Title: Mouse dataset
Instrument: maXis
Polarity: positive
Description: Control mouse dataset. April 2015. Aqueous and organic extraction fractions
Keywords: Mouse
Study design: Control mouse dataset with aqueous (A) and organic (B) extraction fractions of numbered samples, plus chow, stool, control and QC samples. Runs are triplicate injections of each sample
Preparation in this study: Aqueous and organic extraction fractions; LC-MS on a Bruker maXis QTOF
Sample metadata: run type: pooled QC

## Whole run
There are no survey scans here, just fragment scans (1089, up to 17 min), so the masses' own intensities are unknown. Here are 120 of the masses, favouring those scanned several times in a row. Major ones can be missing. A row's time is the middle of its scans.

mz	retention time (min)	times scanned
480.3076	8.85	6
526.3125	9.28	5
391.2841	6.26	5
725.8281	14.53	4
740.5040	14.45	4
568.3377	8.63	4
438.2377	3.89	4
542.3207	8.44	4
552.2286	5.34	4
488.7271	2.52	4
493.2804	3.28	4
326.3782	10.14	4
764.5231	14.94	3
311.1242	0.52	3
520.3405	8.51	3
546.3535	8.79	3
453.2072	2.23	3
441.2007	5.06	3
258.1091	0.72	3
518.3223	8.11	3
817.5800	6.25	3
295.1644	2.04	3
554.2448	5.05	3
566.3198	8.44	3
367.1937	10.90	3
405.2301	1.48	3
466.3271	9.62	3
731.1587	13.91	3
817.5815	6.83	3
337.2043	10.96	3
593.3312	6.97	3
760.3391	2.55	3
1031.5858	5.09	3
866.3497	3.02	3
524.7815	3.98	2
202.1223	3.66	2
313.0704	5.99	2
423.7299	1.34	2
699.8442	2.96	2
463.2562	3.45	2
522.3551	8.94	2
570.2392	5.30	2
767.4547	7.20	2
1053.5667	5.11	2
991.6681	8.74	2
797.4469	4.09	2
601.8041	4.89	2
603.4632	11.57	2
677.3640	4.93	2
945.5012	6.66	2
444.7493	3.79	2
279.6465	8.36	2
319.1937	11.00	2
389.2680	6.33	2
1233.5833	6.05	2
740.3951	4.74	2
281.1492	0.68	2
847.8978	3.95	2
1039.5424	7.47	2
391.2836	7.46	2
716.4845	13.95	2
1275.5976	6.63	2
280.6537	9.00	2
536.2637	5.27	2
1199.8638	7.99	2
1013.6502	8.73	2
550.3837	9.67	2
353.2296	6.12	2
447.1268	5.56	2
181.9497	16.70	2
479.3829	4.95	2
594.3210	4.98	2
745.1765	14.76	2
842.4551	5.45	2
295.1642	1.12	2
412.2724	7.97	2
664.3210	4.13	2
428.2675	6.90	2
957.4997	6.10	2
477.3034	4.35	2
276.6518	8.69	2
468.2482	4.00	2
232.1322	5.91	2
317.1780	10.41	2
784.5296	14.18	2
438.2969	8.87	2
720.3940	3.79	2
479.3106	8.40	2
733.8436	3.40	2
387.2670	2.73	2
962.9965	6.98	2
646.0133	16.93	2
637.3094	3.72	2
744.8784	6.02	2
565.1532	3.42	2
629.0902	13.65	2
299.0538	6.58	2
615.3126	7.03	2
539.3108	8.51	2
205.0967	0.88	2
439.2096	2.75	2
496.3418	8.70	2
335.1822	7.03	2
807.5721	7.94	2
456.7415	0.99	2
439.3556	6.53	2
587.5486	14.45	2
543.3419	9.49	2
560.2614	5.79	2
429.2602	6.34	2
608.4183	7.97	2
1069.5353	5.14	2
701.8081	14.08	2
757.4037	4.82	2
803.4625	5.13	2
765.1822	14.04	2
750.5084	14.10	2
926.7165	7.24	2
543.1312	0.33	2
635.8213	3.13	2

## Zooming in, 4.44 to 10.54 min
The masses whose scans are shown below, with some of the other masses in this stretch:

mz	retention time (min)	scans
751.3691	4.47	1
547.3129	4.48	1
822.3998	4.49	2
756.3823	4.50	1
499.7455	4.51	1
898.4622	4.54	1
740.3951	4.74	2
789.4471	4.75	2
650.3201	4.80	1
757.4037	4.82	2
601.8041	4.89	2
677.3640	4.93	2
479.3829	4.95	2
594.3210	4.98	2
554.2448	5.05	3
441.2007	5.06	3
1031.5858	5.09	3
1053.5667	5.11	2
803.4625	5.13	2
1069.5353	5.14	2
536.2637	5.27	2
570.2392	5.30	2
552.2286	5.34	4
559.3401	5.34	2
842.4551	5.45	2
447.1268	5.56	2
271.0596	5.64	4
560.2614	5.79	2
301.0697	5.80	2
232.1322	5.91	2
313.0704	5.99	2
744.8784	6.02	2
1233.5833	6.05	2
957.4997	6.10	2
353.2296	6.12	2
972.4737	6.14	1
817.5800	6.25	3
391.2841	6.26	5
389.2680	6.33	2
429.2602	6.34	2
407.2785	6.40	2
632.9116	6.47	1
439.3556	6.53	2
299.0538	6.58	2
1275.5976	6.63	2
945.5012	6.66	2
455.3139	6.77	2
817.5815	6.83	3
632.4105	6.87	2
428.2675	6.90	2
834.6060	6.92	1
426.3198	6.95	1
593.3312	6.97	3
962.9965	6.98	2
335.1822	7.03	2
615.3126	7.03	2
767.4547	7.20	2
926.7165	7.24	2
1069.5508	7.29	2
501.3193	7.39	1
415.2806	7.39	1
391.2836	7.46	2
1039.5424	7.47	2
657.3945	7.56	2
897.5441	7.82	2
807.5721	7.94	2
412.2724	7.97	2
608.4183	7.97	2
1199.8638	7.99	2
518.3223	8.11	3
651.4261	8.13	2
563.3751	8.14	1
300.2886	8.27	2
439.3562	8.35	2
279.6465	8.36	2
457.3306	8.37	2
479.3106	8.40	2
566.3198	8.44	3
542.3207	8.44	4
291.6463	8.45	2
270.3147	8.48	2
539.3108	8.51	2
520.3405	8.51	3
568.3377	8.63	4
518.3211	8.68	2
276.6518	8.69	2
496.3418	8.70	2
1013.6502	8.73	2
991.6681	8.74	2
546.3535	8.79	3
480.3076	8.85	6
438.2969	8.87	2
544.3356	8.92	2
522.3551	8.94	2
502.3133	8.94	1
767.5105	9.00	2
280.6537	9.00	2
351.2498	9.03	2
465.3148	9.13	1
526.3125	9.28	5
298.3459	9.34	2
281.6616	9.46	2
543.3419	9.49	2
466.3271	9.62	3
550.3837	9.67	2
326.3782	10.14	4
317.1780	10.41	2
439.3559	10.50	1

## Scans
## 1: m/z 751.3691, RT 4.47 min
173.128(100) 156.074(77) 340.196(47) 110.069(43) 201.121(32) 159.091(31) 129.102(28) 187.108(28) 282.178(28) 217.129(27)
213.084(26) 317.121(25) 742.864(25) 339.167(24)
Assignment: By mass alone: 159.091 C10H11N2+. Possible markers: 159.091 (tryptophan immonium).

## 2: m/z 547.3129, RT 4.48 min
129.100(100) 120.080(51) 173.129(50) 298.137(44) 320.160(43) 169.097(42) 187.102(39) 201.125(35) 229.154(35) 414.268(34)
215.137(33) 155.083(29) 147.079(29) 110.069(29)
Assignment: By mass alone: 120.080 C8H10N+. Possible markers: 120.080 (phenylalanine immonium).

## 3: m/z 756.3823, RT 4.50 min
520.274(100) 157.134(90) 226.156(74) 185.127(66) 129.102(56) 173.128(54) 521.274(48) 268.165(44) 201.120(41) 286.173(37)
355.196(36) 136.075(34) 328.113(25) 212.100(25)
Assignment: By mass alone: 157.134 C8H17N2O+.

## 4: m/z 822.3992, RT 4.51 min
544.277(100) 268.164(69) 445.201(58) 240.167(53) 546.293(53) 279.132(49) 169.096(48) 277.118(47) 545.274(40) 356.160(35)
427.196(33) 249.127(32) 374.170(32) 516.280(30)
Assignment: C41H56N7O11+; most likely C41H55N7O11 as [M+H]+. No structure assigned. Likely class: Carboxylic acids and derivatives.
Peak assignments:
- 268.164 = C13H22N3O3+
- 249.127 = C18H17O+
- 240.167 = C10H20N6O+•
- 169.096 = C8H13N2O2+

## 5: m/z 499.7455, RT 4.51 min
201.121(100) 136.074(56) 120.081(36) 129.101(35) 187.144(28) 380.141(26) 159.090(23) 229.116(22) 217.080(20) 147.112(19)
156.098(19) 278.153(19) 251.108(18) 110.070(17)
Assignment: By mass alone: 159.090 C10H11N2+, 120.081 C8H10N+. Possible markers: 159.090 (tryptophan immonium), 120.081 (phenylalanine immonium).

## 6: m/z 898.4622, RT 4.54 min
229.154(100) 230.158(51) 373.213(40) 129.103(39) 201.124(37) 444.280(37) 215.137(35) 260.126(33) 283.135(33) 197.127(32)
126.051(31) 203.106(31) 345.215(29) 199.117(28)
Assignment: Not annotated.

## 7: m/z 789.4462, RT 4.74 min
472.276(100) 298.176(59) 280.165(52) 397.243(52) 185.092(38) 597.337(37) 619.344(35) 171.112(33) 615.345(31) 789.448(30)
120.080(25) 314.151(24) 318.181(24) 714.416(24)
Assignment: C38H61N8O10+; most likely C38H60N8O10 as [M+H]+. No structure assigned. Likely class: Polypeptides.
Peak assignments:
- 789.448 = C38H61N8O10+ (precursor)
- 714.416 = C36H56N7O8+
- 318.181 = C17H24N3O3+
- 280.165 = C14H22N3O3+
- 185.092 = C8H13N2O3+
- 171.112 = C8H15N2O2+
- 120.080 = C8H10N+

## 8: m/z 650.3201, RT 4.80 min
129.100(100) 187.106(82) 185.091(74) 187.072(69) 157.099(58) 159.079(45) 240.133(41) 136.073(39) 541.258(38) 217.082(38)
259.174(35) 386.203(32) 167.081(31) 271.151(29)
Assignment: Unknown.

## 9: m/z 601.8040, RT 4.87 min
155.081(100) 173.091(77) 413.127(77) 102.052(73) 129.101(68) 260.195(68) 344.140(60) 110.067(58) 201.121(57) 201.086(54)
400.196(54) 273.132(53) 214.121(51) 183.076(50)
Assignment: No annotation.

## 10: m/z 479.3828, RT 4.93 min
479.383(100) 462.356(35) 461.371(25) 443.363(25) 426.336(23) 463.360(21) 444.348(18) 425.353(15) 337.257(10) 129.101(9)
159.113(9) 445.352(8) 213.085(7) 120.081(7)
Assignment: Ion formula C28H51N2O4+; adduct and structure open. Likely class: Steroids and steroid derivatives.
Peak assignments:
- 479.383 = C28H51N2O4+ (precursor)
- 462.356 = C28H48NO4+
- 461.371 = C28H49N2O3+
- 444.348 = C28H46NO3+
- 443.363 = C28H47N2O2+
- 426.336 = C28H44NO2+
- 425.353 = C28H45N2O+
- 337.257 = C20H35NO3+•
- 213.085 = C9H13N2O4+

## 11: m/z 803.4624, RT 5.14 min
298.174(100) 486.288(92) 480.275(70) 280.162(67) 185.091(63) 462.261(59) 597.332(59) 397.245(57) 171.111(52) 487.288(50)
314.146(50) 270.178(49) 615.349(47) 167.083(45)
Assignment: Unknown.

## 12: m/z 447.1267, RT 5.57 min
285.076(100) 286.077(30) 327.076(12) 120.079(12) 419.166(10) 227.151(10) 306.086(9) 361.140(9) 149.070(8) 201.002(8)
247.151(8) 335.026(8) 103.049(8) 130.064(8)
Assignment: Ion formula C22H23O10+; adduct and structure open.
Chance of each structure for C22H23O10 [M]+:
- 10% Cc1ccc(-c2[o+]c3cc(O)cc(O)c3cc2OC2OC(CO)C(O)C(O)C2O)cc1O
- 90% something else
Peak assignments:
- 285.076 = C16H13O5+
- 201.002 = C7H5O7+

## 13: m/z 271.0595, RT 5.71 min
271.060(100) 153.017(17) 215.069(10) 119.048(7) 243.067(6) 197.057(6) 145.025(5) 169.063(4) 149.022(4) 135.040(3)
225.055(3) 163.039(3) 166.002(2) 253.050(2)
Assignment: Ion formula C15H11O5+; adduct and structure open.
Chance of each structure for C15H10O5 [M+H]+:
- 5% Genistein, O=c1c(-c2ccc(O)cc2)coc2cc(O)cc(O)c12
- 4% 6,7,4'-Trihydroxyisoflavone, O=c1c(-c2ccc(O)cc2)coc2cc(O)c(O)cc12
- 3% O=C1C(=Cc2ccc(O)cc2)Oc2cc(O)c(O)cc21 (in silico)
- 88% something else
Peak assignments:
- 271.060 = C15H11O5+ (precursor)
- 253.050 = C15H9O4+
- 215.069 = C13H11O3+
- 169.063 = C12H9O+
- 163.039 = C9H7O3+
- 153.017 = C7H5O4+
- 149.022 = C8H5O3+
- 119.048 = C8H7O+

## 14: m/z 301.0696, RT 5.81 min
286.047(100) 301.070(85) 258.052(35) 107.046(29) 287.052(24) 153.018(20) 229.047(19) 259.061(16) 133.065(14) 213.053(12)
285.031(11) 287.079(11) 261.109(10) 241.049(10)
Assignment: Ion formula C16H13O6+; adduct and structure open.
Peak assignments:
- 301.070 = C16H13O6+ (precursor)
- 286.047 = C15H10O6+•
- 258.052 = C14H10O5+•
- 241.049 = C14H9O4+
- 229.047 = C13H9O4+
- 213.053 = C13H9O3+
- 153.018 = C7H5O4+
- 133.065 = C9H9O+

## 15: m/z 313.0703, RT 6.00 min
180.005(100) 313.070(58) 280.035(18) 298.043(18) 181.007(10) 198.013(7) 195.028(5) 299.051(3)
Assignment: Ion formula C17H13O6+; adduct and structure open. This scan alone may not settle the call.
Chance of each structure for C17H12O6 [M+H]+:
- 24% Betavulgarin, COc1c2c(cc3occ(-c4ccccc4O)c(=O)c13)OCO2
- 9% Irisone A, COc1ccccc1-c1coc2cc3c(c(O)c2c1=O)OCO3
- 5% COc1c2c(cc3c(=O)c(-c4ccc(O)cc4)coc13)OCO2
- 3% Irisolone, COc1c2c(cc3occ(-c4ccc(O)cc4)c(=O)c13)OCO2
- 59% something else
Peak assignments:
- 313.070 = C17H13O6+ (precursor)
- 195.028 = C9H7O5+

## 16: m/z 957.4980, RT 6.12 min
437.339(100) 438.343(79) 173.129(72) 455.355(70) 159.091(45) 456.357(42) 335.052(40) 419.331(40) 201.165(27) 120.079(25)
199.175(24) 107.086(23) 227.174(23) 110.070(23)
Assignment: By mass alone: 159.091 C10H11N2+, 110.070 C5H8N3+, 107.086 C8H11+. Possible markers: 159.091 (tryptophan immonium), 110.070 (histidine immonium).

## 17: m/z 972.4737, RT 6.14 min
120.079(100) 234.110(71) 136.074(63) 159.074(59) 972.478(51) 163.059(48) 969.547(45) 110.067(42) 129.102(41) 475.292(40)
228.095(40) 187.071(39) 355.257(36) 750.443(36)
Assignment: Not annotated.

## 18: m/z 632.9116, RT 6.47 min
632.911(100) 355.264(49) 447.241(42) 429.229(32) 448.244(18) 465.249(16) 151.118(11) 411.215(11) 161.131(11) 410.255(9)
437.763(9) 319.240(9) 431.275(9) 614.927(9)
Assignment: By mass alone: 161.131 C12H17+.

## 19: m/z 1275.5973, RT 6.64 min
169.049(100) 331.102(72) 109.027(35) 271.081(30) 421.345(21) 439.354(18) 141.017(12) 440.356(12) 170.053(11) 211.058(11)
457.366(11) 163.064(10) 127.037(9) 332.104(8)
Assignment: [M+H]+ of C61H94O28; probably Soyasaponin Af, CC(=O)OCC1OC(OC2C(O)COC(OC3C(O)C(C)(C)CC4C5=CCC6C7(C)CCC(OC8OC(C(=O)O)C(O)C(O)C8OC8OC(CO)C(O)C(O)C8O)C(C)(CO)C7CCC6(C)C5(C)CCC43C)C2O)C(OC(C)=O)C(OC(C)=O)C1OC(C)=O or a near isomer. Likely class: Organooxygen compounds.
Peak assignments:
- 457.366 = C30H49O3+
- 439.354 = C30H47O2+
- 421.345 = C30H45O+
- 331.102 = C14H19O9+
- 271.081 = C12H15O7+
- 211.058 = C10H11O5+
- 169.049 = C8H9O4+
- 141.017 = C6H5O4+
- 127.037 = C6H7O3+
- 109.027 = C6H5O2+

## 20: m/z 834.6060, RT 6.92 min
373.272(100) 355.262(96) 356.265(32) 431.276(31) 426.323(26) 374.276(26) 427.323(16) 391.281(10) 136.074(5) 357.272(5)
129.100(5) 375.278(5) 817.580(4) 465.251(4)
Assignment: Ion formula C48H84NO10+; adduct and structure open. Likely class: Steroids and steroid derivatives.
Peak assignments:
- 817.580 = C48H81O10+
- 431.276 = C26H39O5+
- 427.323 = C31H41N+•
- 391.281 = C24H39O4+
- 373.272 = C24H37O3+
- 355.262 = C24H35O2+

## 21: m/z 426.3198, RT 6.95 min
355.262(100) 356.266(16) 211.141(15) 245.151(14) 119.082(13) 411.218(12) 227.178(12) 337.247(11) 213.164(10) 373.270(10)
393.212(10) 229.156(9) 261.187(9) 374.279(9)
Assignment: [M+NH4]+ of C24H40O5; a weak lead is cholic acid, CC(CCC(=O)O)C1CCC2C3C(O)CC4CC(O)CCC4(C)C3CC(O)C12C or something close to it. Likely class: Steroids and steroid derivatives.
Chance of each structure for C24H40O5 [M+NH4]+:
- 28% cholic acid, CC(CCC(=O)O)C1CCC2C3C(O)CC4CC(O)CCC4(C)C3CC(O)C12C
- 16% Muricholic acid, CC(CCC(=O)O)C1CCC2C3C(O)C(O)C4CC(O)CCC4(C)C3CCC12C
- 4% 1beta,3alpha,7alpha-Trihydroxy-5beta-cholan-24-oic Acid, CC(CCC(=O)O)C1CCC2C3C(O)CC4CC(O)CC(O)C4(C)C3CCC12C
- 4% CC(CCC(=O)O)C1CC(O)C2C3CCC4CC(O)CCC4(C)C3C(O)CC12C
- 4% avicholic acid, CC(CCC(=O)O)C1C(O)CC2C3C(O)CC4CC(O)CCC4(C)C3CCC21C
- 44% something else
Peak assignments:
- 373.270 = C24H37O3+
- 355.262 = C24H35O2+
- 227.178 = C17H23+
- 213.164 = C16H21+

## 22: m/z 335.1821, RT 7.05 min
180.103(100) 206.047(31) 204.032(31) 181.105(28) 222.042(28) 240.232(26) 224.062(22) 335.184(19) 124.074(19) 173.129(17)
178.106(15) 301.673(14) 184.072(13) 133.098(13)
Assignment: Neutral losses: C6H10O5 to 173.129.

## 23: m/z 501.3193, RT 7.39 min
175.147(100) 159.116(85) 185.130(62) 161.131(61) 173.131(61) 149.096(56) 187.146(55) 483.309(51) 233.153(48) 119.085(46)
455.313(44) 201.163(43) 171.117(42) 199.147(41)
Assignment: Ion formula C30H45O6+; adduct and structure open.
Peak assignments:
- 483.309 = C30H43O5+
- 455.313 = C29H43O4+
- 233.153 = C15H21O2+
- 201.163 = C15H21+
- 199.147 = C15H19+
- 187.146 = C14H19+
- 175.147 = C13H19+
- 173.131 = C13H17+
- 171.117 = C13H15+
- 161.131 = C12H17+
- 159.116 = C12H15+
- 149.096 = C10H13O+
- 119.085 = C9H11+

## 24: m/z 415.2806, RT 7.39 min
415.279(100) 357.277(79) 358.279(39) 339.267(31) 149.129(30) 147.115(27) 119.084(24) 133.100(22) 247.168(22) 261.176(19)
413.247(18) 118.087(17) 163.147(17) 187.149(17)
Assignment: Deoxycholic acid, CC(CCC(=O)O)C1CCC2C3CCC4CC(O)CCC4(C)C3CC(O)C12C or a close isomer (C24H40O4, [M+Na]+). Likely class: Steroids and steroid derivatives.
Chance of each structure for C24H40O4 [M+Na]+:
- 48% Deoxycholic acid, CC(CCC(=O)O)C1CCC2C3CCC4CC(O)CCC4(C)C3CC(O)C12C
- 9% CC(CCC(=O)O)C1CCC2C3CCC4CC(O)CCC4(C)C3C(O)CC12C
- 7% 11beta,12beta-Dihydroxy-5beta-cholan-24-oic Acid, CC(CCC(=O)O)C1CCC2C3CCC4CCCCC4(C)C3C(O)C(O)C12C
- 6% Isodeoxycholic acid, CC(CCC(=O)O)C1CCC2C3C(O)CC4CCCCC4(C)C3CC(O)C12C
- 6% 1beta,3alpha-Dihydroxy-5beta-cholan-24-oic Acid, CC(CCC(=O)O)C1CCC2C3CCC4CC(O)CC(O)C4(C)C3CCC12C
- 24% something else
Peak assignments:
- 415.279 = C24H40NaO4+ (precursor)
- 357.277 = C24H37O2+
- 339.267 = C24H35O+
- 247.168 = C16H23O2+
- 163.147 = C12H19+
- 147.115 = C11H15+
- 133.100 = C10H13+
- 119.084 = C9H11+

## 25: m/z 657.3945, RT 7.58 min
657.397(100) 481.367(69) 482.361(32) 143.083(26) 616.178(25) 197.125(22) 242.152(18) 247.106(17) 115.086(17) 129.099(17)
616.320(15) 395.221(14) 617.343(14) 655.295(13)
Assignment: By mass alone: 115.086 C5H11N2O+.

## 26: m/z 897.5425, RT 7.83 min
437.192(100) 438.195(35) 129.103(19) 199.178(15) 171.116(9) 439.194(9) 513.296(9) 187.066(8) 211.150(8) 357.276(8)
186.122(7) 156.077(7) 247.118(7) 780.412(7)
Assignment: By mass alone: 171.116 C13H15+.

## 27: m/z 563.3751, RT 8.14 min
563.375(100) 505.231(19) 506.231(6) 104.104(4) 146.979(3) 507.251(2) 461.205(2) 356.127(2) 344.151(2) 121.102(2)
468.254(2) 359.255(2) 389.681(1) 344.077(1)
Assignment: By mass alone: 121.102 C9H13+.

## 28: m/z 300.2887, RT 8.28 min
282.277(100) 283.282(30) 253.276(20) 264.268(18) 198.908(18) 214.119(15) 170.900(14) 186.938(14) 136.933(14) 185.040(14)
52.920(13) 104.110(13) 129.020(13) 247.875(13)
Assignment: Ion formula C18H38NO2+; adduct and structure open. Much of the strong signal is not assigned to this ion.

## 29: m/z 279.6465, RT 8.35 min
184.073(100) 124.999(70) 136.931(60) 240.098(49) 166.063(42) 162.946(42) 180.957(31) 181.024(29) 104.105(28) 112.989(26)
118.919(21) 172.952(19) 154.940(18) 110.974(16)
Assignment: Unassigned.

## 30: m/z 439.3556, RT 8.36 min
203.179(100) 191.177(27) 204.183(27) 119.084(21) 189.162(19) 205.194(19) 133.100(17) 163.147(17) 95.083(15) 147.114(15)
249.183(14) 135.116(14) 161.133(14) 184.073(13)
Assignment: Ion formula C30H47O2+; adduct and structure open. Likely class: Prenol lipids.
Peak assignments:
- 249.183 = C16H25O2+
- 205.194 = C15H25+
- 203.179 = C15H23+
- 189.162 = C14H21+
- 163.147 = C12H19+
- 161.133 = C12H17+
- 135.116 = C10H15+
- 133.100 = C10H13+

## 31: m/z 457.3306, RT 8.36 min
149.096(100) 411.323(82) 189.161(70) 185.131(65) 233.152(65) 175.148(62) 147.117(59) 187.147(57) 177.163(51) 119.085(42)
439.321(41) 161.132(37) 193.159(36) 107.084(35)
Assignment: C29H45O4+; most likely C29H44O4 as [M+H]+. No structure assigned.
Chance of each structure for C29H44O4 [M+H]+:
- 11% 30-Norhederagenin, C=C1CCC2(C(=O)O)CCC3(C)C(=CCC4C5(C)CCC(O)C(C)(CO)C5CCC43C)C2C1
- 4% CC(C)=CCCC1=C2C(CC3(C)C2CC(O)C2C4(C)CCC(O)C(C)C4CCC23C)OC1=O
- 85% something else
Peak assignments:
- 439.321 = C29H43O3+
- 411.323 = C28H43O2+
- 233.152 = C15H21O2+
- 187.147 = C14H19+
- 185.131 = C14H17+
- 177.163 = C13H21+
- 175.148 = C13H19+
- 161.132 = C12H17+
- 149.096 = C10H13O+
- 147.117 = C11H15+
- 119.085 = C9H11+
- 107.084 = C8H11+

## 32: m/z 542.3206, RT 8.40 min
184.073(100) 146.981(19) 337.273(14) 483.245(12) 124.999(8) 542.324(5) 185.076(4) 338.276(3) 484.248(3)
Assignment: Tentative composition C26H50NNaO7P+. Likely class: Glycerophospholipids.
Peak assignments:
- 542.324 = C26H50NNaO7P+ (precursor)
- 483.245 = C23H41NaO7P+
- 337.273 = C21H37O3+
- 146.981 = C2H5NaO4P+

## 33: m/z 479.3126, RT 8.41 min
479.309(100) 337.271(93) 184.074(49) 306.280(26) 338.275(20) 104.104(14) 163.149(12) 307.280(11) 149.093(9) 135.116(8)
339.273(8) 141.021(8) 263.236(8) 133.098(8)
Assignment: Comes out with scan 31, and the two masses fit one molecule, C29H44O4, as [M+H]+ there and [M+Na]+ here. Going by this scan only: By mass alone: 135.116 C10H15+.

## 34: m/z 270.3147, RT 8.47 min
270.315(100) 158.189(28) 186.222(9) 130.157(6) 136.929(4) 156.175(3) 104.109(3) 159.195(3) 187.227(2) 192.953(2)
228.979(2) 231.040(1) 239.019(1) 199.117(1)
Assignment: Ion formula C18H40N+; adduct and structure open. Likely class: Organonitrogen compounds. May be an in-source fragment.
Peak assignments:
- 270.315 = C18H40N+ (precursor)
- 186.222 = C12H28N+
- 158.189 = C10H24N+
- 156.175 = C10H22N+

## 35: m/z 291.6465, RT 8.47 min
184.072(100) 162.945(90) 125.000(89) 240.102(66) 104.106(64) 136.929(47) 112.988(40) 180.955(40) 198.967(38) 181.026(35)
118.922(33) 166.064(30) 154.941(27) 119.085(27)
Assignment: No annotation.

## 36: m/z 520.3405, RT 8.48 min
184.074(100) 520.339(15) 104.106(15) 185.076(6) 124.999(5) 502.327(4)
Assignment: LPC 18:2, C26H50NO7P, [M+H]+; lysophosphatidylcholine by its class-specific fragments. Double-bond position and branching are not determined.
Peak assignments:
- 520.339 = C26H51NO7P+ (precursor)
- 502.327 = C26H49NO6P+
- 124.999 = C2H6O4P+
- 104.106 = C5H14NO+

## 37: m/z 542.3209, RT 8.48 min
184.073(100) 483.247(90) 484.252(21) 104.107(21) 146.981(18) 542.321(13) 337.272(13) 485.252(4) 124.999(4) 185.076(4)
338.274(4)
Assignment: Appears at about the same time as scan 36, and the two masses fit one molecule, C26H50NO7P, as [M+H]+ there and [M+Na]+ here. So this ion is probably C26H50NNaO7P+.
Peak assignments:
- 542.321 = C26H50NNaO7P+ (precursor)
- 483.247 = C23H41NaO7P+
- 146.981 = C2H5NaO4P+
- 104.107 = C5H14NO+

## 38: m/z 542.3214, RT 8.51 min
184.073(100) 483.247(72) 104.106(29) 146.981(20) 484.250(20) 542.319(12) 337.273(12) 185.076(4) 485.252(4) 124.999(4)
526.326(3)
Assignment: Appears at about the same time as scan 36, and together they fit one molecule, C26H50NO7P, as [M+H]+ there and [M+Na]+ here. That would make the ion C26H50NNaO7P+.
Peak assignments:
- 483.247 = C23H41NaO7P+
- 337.273 = C21H37O3+
- 146.981 = C2H5NaO4P+
- 104.106 = C5H14NO+

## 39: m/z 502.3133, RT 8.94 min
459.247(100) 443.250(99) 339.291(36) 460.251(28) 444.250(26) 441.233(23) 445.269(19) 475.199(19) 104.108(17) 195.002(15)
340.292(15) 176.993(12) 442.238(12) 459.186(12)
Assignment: Tentative composition C22H49NO9P+. Another ion of the same compound would help confirm this. Much of the strong signal is not assigned to this ion.

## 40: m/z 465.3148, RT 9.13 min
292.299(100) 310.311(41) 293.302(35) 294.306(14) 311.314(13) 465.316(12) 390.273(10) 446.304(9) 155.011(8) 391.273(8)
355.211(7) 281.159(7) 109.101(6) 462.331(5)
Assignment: Tentative composition C23H47NO6P+. What was isolated is the M+1 isotope of that ion.

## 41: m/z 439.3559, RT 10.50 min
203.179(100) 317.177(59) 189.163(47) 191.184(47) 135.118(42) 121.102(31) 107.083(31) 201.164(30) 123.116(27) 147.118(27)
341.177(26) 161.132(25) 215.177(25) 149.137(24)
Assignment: Ion formula C30H47O2+; adduct and structure open. Much of the strong signal is not assigned to this ion.

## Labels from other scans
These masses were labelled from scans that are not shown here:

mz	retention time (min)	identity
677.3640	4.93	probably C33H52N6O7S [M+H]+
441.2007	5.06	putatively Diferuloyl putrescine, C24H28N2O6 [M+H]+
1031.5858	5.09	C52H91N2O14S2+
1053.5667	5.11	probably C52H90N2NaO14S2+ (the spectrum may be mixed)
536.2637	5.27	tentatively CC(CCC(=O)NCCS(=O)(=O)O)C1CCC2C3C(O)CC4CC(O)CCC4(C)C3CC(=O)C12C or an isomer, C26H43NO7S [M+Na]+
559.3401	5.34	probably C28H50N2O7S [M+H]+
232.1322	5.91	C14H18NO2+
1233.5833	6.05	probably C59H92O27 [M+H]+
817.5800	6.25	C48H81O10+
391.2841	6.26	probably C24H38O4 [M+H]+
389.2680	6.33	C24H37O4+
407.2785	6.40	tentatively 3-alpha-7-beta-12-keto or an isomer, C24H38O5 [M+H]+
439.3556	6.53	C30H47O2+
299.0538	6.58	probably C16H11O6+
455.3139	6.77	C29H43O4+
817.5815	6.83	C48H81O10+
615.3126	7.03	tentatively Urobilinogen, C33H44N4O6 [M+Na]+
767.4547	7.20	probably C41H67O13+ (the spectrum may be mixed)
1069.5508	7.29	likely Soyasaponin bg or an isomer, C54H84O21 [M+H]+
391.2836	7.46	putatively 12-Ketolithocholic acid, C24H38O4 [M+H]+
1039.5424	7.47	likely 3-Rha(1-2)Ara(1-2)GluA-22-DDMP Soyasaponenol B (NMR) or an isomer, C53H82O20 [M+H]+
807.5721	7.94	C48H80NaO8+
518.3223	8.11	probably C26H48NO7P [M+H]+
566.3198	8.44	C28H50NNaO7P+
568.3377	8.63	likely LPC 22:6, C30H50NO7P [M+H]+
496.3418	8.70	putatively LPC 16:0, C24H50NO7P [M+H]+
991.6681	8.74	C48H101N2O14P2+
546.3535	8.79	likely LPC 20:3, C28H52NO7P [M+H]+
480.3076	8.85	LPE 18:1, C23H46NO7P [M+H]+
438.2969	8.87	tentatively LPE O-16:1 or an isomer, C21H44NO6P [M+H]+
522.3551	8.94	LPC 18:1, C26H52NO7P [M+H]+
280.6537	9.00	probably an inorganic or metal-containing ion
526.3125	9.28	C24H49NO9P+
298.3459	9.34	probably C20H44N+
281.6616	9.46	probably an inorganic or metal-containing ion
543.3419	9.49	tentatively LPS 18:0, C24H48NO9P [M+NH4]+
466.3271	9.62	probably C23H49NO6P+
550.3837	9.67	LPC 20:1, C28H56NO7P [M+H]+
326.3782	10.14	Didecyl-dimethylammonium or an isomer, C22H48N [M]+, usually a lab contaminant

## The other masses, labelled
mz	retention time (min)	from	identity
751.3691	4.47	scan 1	unlabelled
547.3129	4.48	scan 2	unlabelled
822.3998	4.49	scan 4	probably C41H55N7O11 [M+H]+
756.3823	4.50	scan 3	unlabelled
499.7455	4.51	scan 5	unlabelled
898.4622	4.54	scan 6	unlabelled
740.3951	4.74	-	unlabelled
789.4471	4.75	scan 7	probably C38H60N8O10 [M+H]+
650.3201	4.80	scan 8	unlabelled
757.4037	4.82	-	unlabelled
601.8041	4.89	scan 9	unlabelled
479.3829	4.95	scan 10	C28H51N2O4+
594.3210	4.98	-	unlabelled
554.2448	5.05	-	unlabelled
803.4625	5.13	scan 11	unlabelled
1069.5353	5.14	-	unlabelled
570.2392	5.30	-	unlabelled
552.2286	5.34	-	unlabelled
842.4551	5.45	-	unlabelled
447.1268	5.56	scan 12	C22H23O10+
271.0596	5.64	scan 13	C15H11O5+
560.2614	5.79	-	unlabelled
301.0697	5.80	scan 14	C16H13O6+
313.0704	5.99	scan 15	probably C17H13O6+
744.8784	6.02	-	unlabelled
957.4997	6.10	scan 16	unlabelled
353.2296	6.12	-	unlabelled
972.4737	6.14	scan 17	unlabelled
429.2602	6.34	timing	probably [M+Na]+ of the molecule that gives 407.2785 (tentatively 3-alpha-7-beta-12-keto or an isomer)
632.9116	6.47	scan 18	unlabelled
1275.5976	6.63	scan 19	likely Soyasaponin Af or an isomer, C61H94O28 [M+H]+
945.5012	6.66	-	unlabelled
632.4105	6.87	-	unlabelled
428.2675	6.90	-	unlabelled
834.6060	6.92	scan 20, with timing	probably [2M+NH4]+ of the molecule that gives 426.3198 (tentatively cholic acid or an isomer)
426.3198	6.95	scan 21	tentatively cholic acid or an isomer, C24H40O5 [M+NH4]+
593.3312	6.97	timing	probably [M+H]+ of the molecule that gives 615.3126 (tentatively Urobilinogen)
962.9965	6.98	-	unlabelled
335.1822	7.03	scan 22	unlabelled
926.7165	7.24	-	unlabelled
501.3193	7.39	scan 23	C30H45O6+
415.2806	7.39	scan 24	Deoxycholic acid or an isomer, C24H40O4 [M+Na]+
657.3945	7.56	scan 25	unlabelled
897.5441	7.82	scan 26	unlabelled
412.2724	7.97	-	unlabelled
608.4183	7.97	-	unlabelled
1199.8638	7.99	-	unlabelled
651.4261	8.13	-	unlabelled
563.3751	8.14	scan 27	unlabelled
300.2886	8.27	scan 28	probably C18H38NO2+ (the spectrum may be mixed)
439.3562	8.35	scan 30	C30H47O2+
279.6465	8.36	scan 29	unlabelled
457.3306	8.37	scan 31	probably C29H44O4 [M+H]+
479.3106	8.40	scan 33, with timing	probably [M+Na]+ of the molecule that gives 457.3306 (C29H44O4)
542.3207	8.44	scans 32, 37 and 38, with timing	probably [M+Na]+ of the molecule that gives 520.3405 (LPC 18:2)
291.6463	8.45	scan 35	unlabelled
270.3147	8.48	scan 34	C18H40N+
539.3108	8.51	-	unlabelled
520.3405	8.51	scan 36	LPC 18:2, C26H50NO7P [M+H]+
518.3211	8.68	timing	probably [M+Na]+ of the molecule that gives 496.3418 (putatively LPC 16:0)
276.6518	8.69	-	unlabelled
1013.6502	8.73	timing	probably [2M+Na]+ of the molecule that gives 496.3418 (putatively LPC 16:0)
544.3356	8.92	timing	probably [M+Na]+ of the molecule that gives 522.3551 (LPC 18:1)
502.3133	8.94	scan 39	tentatively C22H49NO9P+ (the spectrum may be mixed)
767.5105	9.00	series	probably a PEG-type polymer or detergent, one of a series with steps of C2H4O
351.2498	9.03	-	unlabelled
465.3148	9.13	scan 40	perhaps an isotope peak of C23H47NO6P+
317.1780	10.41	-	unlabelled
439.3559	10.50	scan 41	probably C30H47O2+ (the spectrum may be mixed)

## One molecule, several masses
- At 6.40 min, 2 masses probably come from one molecule, tentatively 3-alpha-7-beta-12-keto or an isomer (C24H38O5): 407.2785 [M+H]+ and 429.2602 [M+Na]+.
- At 6.95 min, 2 masses probably come from one molecule, tentatively cholic acid or an isomer (C24H40O5): 426.3198 [M+NH4]+ and 834.6060 [2M+NH4]+.
- At 7.03 min, 2 masses probably come from one molecule, tentatively Urobilinogen (C33H44N4O6): 615.3126 [M+Na]+ and 593.3312 [M+H]+.
- At 8.37 min, 2 masses probably come from one molecule, C29H44O4: 457.3306 [M+H]+ and 479.3106 [M+Na]+.
- At 8.51 min, 2 masses probably come from one molecule, LPC 18:2 (C26H50NO7P): 520.3405 [M+H]+ and 542.3207 [M+Na]+.
- At 8.70 min, 3 masses probably come from one molecule, putatively LPC 16:0 (C24H50NO7P): 496.3418 [M+H]+, 518.3211 [M+Na]+ and 1013.6502 [2M+Na]+.
- At 8.94 min, 2 masses probably come from one molecule, LPC 18:1 (C26H52NO7P): 522.3551 [M+H]+ and 544.3356 [M+Na]+.